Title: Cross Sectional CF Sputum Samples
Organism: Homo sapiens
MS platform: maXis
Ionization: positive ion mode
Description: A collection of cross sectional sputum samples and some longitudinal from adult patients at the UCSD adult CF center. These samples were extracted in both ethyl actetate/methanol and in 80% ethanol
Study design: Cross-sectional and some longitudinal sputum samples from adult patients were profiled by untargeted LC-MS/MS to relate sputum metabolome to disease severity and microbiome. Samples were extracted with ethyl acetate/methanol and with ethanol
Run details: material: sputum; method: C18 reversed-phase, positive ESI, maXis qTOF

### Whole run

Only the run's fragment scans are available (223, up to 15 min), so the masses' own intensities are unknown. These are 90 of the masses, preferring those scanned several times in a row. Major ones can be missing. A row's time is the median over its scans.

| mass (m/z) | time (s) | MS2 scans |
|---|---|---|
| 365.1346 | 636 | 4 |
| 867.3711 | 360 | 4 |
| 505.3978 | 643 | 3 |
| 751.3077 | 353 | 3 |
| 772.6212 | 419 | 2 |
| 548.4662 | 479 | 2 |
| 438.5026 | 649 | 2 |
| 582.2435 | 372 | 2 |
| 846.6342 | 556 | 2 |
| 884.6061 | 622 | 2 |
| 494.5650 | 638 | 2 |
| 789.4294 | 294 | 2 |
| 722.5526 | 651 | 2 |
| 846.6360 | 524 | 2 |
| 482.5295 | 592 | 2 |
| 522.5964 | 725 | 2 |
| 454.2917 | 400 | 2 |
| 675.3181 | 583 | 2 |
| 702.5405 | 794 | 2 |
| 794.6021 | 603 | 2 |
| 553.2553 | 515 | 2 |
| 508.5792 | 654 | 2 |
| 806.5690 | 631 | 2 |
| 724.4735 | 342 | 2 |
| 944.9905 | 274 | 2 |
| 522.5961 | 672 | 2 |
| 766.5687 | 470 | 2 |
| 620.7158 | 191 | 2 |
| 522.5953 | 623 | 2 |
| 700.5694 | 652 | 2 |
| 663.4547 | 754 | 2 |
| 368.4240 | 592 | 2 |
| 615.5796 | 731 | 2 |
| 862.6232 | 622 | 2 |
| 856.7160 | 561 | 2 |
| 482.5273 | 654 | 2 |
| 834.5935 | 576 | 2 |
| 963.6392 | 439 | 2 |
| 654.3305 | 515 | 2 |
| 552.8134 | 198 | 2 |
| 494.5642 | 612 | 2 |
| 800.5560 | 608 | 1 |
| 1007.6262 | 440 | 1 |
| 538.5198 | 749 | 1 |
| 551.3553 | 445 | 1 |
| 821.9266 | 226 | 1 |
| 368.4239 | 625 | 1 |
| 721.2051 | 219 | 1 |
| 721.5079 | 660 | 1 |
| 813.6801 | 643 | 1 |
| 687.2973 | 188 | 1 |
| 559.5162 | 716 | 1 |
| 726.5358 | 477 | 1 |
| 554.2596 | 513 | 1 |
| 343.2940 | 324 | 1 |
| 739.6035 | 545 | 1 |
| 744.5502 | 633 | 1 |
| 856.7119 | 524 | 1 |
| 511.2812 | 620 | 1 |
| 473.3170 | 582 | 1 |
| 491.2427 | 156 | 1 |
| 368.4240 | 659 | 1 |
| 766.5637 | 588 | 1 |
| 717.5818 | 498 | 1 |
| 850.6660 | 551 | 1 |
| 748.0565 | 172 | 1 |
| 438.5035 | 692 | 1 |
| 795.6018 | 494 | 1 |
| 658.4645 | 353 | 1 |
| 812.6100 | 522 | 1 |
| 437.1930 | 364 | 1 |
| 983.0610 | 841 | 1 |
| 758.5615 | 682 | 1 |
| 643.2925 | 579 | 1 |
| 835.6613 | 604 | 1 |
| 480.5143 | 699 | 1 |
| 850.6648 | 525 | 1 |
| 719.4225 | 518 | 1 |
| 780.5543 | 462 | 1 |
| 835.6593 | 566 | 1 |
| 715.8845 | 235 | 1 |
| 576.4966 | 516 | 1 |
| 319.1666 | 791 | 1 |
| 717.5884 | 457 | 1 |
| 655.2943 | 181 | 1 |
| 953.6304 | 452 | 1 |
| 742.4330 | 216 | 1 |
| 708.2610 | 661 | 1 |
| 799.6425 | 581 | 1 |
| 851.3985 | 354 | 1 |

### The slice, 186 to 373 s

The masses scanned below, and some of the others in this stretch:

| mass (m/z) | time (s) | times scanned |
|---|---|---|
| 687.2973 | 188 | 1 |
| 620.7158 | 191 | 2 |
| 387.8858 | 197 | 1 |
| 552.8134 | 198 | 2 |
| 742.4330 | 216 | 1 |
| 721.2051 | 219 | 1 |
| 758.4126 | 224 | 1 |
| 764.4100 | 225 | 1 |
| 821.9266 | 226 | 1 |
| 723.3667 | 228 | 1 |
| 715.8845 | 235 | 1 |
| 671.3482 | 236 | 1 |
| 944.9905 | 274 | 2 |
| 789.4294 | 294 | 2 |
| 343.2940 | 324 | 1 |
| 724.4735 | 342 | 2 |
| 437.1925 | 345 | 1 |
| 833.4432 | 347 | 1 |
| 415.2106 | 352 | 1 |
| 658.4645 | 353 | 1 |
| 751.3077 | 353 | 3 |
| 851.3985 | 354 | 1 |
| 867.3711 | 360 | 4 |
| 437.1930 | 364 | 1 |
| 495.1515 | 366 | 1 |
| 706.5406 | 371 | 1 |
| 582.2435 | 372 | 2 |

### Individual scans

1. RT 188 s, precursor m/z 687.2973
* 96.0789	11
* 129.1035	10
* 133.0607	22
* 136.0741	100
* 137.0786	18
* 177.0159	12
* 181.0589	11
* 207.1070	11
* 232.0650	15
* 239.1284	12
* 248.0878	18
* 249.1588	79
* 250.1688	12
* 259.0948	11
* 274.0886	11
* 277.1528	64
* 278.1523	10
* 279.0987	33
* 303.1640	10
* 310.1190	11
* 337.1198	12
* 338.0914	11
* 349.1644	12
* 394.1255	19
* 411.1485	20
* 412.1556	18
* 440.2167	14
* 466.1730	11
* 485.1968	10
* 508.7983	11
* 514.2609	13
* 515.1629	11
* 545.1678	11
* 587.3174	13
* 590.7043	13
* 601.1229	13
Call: Tentative composition C32H43N6O11+.
Fragment ions:
- 133.0607: C4H9N2O3+
- 136.0741: C6H8N4+•
- 248.0878: C8H14N3O6+
- 249.1588: C14H21N2O2+
- 250.1688: C14H22N2O2+•
- 274.0886: C6H16N3O9+
- 310.1190: C17H16N3O3+
- 338.0914: C21H12N3O2+
- 394.1255: C17H20N3O8+
- 412.1556: C14H26N3O11+
- 515.1629: C25H27N2O10+
- 587.3174: C29H43N6O7+
Candidates for C32H42N6O11 [M+H]+, with the chance of each:
- CC(C)CC(NC(=O)C(N)Cc1ccc(O)cc1)C(=O)NC(CC(=O)O)C(=O)NC(CC(N)=O)C(=O)NC(Cc1ccc(O)cc1)C(=O)O (18%)
- CC(C)CC(NC(=O)C(N)Cc1ccc(O)cc1)C(=O)NC(Cc1ccc(O)cc1)C(=O)NC(CC(=O)O)C(=O)NC(CC(N)=O)C(=O)O (6%)
- CCC(C)C(NC(=O)C(CC(=O)O)NC(=O)C(N)Cc1ccc(O)cc1)C(=O)NC(CC(N)=O)C(=O)NC(Cc1ccc(O)cc1)C(=O)O (4%)
- none of these (72%)

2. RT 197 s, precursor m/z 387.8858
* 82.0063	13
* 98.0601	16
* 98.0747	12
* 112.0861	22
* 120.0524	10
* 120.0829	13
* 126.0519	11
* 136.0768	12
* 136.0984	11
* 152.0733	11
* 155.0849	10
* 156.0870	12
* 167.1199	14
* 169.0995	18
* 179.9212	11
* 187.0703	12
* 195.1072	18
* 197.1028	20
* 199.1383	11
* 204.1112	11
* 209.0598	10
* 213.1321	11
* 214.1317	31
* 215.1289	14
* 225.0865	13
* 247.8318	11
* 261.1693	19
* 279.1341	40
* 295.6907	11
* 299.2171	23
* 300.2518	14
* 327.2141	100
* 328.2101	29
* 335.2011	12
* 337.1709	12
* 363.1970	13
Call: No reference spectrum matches. Formula: undetermined. Low-mass fragments fit 155.0849 C12H11+, 136.0768 C8H10NO+.

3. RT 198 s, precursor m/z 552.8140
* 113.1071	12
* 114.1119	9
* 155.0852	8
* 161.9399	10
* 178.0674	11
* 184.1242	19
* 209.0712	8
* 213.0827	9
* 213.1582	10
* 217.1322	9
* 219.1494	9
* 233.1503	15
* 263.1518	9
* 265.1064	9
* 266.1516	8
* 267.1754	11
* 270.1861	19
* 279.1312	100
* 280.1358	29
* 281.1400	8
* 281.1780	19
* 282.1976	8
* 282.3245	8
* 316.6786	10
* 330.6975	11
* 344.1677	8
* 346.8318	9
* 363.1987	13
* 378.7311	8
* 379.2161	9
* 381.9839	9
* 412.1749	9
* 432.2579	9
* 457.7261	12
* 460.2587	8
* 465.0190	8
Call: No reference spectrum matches. Formula: undetermined. Low-mass fragments fit 155.0852 C12H11+, 113.1071 C6H13N2+.

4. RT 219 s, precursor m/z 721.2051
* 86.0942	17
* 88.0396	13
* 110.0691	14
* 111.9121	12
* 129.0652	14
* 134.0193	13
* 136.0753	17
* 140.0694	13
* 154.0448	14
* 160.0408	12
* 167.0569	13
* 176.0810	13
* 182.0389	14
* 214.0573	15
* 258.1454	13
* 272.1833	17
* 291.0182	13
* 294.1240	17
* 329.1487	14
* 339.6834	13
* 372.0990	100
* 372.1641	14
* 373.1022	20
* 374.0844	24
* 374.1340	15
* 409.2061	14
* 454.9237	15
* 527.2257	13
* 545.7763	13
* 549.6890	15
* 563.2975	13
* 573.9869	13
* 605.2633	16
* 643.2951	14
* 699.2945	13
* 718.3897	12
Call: Tentative composition C32H38N6NaO8S2+. A better scan would help confirm this.
Fragment ions:
- 88.0396: C3H6NO2+
- 110.0691: C3H9N3Na+
- 129.0652: C5H9N2O2+
- 136.0753: C8H10NO+
- 160.0408: C4H11NNaO2S+
- 176.0810: C9H10N3O+
- 182.0389: C7H8N3OS+
- 605.2633: C32H37N4O8+

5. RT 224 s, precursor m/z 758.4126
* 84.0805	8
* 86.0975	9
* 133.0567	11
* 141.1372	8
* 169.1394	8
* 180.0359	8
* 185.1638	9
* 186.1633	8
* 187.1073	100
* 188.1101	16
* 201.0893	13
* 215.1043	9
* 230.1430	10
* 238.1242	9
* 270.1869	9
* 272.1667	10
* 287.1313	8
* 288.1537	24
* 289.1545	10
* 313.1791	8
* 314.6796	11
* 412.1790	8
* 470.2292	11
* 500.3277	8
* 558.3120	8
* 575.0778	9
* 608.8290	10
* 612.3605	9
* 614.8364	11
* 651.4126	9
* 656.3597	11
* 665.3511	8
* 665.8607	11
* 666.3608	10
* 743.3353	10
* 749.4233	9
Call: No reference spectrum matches. Formula: undetermined. Low-mass fragments fit 86.0975 C5H12N+, 84.0805 C5H10N+.

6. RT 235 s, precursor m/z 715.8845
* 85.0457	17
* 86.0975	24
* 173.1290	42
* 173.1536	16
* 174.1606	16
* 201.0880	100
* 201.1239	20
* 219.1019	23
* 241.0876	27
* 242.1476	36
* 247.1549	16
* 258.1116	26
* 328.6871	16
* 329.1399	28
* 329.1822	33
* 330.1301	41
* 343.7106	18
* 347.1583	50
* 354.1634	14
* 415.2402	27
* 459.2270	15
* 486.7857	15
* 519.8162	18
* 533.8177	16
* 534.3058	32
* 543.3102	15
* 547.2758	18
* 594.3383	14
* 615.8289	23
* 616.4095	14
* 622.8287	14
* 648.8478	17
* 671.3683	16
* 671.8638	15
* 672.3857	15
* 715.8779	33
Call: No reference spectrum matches. Formula: undetermined. Low-mass fragments fit 174.1606 C8H20N3O+, 86.0975 C5H12N+. Possible markers: 86.0975 (leucine or isoleucine immonium).

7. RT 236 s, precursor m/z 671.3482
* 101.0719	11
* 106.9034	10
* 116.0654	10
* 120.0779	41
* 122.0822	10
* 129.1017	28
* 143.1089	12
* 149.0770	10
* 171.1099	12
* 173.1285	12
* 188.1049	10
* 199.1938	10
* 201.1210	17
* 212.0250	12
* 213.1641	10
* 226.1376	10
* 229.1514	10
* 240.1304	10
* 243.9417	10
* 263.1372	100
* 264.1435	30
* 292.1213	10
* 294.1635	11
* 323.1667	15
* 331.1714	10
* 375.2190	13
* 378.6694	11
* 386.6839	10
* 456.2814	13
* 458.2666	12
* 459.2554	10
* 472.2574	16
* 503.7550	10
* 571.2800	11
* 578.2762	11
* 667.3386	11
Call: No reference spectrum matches. Ranked ion formulas (unconfirmed): C41H48N2NaO5+, score 0.12. Low-mass fragments fit 101.0719 C4H9N2O+.

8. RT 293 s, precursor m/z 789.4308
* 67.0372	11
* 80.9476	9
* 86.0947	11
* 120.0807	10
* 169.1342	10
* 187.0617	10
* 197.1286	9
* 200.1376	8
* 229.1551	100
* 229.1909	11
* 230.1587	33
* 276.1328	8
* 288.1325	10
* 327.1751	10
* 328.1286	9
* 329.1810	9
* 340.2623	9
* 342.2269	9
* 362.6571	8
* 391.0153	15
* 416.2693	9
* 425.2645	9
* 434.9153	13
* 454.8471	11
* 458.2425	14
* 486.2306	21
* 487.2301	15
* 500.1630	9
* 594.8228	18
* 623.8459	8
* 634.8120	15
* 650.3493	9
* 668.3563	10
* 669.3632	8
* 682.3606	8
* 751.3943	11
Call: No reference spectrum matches. Formula: undetermined. Low-mass fragments fit 169.1342 C9H17N2O+, 120.0807 C8H10N+.

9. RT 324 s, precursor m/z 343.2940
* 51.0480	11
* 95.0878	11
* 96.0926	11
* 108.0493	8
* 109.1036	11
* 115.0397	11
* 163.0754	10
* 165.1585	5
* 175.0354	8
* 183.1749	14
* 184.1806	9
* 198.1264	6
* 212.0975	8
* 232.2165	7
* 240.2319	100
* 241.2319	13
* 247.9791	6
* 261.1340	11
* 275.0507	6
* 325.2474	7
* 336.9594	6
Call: Composition C19H39N2O3+; not identified further. Class: Carboxylic acids and derivatives.
Fragment ions:
- 115.0397: C5H7O3+
- 163.0754: C10H11O2+
- 183.1749: C12H23O+
- 240.2319: C15H30NO+

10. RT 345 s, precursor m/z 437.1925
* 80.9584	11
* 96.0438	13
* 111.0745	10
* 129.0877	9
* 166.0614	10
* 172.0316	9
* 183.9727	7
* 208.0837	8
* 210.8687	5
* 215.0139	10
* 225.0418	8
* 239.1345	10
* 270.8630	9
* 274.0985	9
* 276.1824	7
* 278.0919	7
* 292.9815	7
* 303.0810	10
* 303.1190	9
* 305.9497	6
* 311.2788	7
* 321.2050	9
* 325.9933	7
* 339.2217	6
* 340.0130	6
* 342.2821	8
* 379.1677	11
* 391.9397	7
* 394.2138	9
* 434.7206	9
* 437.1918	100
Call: Tentative composition C24H30NaO6+. A better scan would help confirm this.

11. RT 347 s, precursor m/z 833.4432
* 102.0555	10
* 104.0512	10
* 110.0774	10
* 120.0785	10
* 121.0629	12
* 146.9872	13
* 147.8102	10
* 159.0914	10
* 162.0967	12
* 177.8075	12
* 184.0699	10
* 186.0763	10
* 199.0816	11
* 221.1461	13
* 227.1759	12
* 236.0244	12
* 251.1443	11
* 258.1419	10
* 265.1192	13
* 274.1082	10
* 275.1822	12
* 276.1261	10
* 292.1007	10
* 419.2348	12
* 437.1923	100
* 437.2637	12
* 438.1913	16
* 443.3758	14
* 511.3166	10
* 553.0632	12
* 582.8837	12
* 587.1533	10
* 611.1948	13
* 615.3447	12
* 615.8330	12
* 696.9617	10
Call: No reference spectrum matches. Formula: undetermined. Low-mass fragments fit 159.0914 C10H11N2+, 102.0555 C4H8NO2+.

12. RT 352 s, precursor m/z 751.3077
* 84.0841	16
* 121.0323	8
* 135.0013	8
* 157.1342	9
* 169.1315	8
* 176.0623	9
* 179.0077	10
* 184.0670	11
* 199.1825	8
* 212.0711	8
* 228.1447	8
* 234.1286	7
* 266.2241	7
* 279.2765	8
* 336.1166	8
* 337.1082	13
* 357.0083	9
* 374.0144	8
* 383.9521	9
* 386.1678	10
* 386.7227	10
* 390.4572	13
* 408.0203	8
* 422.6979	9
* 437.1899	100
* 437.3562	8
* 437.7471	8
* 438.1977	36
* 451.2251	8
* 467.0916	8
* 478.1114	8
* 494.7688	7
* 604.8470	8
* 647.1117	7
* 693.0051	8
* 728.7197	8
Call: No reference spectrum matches. Ranked ion formulas (unconfirmed): C40H51N2O8S2+, score 0.12. Low-mass fragments fit 157.1342 C8H17N2O+.

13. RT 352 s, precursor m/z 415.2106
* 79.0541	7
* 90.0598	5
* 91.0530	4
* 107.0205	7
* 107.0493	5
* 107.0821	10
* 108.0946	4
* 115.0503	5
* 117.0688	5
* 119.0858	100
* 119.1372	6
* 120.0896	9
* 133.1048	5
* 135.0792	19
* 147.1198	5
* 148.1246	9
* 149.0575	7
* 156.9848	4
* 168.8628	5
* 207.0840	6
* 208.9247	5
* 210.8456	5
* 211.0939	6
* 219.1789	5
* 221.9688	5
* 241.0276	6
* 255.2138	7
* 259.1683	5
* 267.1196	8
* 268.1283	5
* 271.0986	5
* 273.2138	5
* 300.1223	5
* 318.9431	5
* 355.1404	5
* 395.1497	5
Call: Likely formula C24H30O6 ([M+H]+, ion C24H31O6+).
Fragment ions:
- 79.0541: C6H7+
- 107.0493: C7H7O+
- 117.0688: C9H9+
- 119.0858: C9H11+
- 259.1683: C17H23O2+

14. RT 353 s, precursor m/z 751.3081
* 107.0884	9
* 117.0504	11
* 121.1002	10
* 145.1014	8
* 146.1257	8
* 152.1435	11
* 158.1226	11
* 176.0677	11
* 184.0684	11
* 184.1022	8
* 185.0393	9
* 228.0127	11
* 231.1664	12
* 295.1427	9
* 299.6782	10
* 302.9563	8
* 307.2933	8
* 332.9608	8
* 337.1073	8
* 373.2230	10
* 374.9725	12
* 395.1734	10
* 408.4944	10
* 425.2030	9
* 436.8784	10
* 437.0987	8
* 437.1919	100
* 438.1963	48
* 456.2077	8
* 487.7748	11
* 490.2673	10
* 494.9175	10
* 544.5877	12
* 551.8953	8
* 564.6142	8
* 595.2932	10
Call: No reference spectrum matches. Formula: undetermined. Low-mass fragments fit 152.1435 C10H18N+, 145.1014 C11H13+.

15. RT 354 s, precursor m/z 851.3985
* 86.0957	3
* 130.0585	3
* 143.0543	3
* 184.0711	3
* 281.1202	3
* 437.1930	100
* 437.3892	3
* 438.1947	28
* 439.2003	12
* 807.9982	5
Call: Elutes with scan 13, and the two masses fit one molecule, C24H30O6, as [M+H]+ there and [2M+Na]+ here. That would make the ion C48H60NaO12+.

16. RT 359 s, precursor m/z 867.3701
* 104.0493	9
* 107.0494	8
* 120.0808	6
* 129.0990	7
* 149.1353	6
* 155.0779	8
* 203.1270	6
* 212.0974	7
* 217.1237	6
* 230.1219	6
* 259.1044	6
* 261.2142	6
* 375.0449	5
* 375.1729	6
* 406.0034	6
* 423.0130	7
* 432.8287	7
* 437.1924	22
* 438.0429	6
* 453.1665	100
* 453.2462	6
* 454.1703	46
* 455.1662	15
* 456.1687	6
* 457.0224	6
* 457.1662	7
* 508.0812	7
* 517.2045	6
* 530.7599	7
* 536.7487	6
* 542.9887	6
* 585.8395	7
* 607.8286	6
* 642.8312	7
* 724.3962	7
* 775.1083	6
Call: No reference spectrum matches. Formula: undetermined. Low-mass fragments fit 120.0808 C8H10N+, 104.0493 C7H6N+.

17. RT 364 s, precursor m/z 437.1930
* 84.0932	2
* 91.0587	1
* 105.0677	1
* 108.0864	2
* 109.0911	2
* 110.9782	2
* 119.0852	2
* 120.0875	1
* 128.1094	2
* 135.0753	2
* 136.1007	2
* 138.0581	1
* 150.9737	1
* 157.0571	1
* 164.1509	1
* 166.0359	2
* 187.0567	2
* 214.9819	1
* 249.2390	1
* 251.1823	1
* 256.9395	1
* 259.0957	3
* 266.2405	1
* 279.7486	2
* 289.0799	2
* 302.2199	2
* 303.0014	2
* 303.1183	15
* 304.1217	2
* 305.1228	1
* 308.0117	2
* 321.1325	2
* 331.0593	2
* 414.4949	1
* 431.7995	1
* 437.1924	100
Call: Tentative composition C24H30NaO6+.
Fragment ions:
- 119.0852: C9H11+
- 187.0567: C6H12NaO5+
- 303.1183: C15H20NaO5+
- 437.1924: C24H30NaO6+ (precursor)

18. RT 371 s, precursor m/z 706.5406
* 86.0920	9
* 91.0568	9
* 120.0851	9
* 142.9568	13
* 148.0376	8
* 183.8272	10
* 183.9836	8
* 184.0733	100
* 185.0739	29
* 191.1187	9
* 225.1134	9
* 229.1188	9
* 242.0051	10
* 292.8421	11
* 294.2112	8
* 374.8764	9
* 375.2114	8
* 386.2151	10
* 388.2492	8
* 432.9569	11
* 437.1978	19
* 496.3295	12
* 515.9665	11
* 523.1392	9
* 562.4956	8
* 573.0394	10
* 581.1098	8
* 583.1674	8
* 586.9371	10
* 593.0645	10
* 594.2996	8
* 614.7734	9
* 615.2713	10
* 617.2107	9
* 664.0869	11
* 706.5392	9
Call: Lipid: PC 30:0 (C38H76NO8P, [M+H]+). Sum composition; the individual chains are not resolved.
Fragment ions:
- 225.1134: C12H17O4+
- 229.1188: C8H22O5P+
- 242.0051: C5H9NO8P+
- 388.2492: C23H34NO4+
- 562.4956: C32H69NO4P+
- 706.5392: C38H77NO8P+ (precursor)

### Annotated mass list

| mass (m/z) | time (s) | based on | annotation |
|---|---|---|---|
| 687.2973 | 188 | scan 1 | tentatively C32H43N6O11+ |
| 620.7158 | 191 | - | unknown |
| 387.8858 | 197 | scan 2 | unknown |
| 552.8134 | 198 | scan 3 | unknown |
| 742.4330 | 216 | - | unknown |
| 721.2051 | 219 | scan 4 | tentatively C32H38N6NaO8S2+ |
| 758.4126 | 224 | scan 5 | unknown |
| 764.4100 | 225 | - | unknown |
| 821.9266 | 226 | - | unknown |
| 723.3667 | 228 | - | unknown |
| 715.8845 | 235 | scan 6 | unknown |
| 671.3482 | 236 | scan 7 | unknown |
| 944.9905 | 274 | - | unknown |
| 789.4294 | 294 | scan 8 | unknown |
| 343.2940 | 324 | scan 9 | C19H39N2O3+ |
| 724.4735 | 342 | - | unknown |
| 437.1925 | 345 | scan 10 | tentatively C24H30NaO6+ |
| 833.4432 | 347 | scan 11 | unknown |
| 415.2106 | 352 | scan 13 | probably C24H30O6 [M+H]+ |
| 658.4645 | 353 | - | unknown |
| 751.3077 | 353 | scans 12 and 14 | unknown |
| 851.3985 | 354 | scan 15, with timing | probably [2M+Na]+ of the molecule that gives 415.2106 (C24H30O6) |
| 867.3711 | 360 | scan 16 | unknown |
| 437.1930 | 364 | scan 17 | tentatively C24H30NaO6+ |
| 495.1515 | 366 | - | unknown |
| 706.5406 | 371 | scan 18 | PC 30:0, C38H76NO8P [M+H]+ |
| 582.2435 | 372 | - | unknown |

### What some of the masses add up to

- At 352 s, 2 masses probably come from one molecule, C24H30O6: 415.2106 [M+H]+ and 851.3985 [2M+Na]+.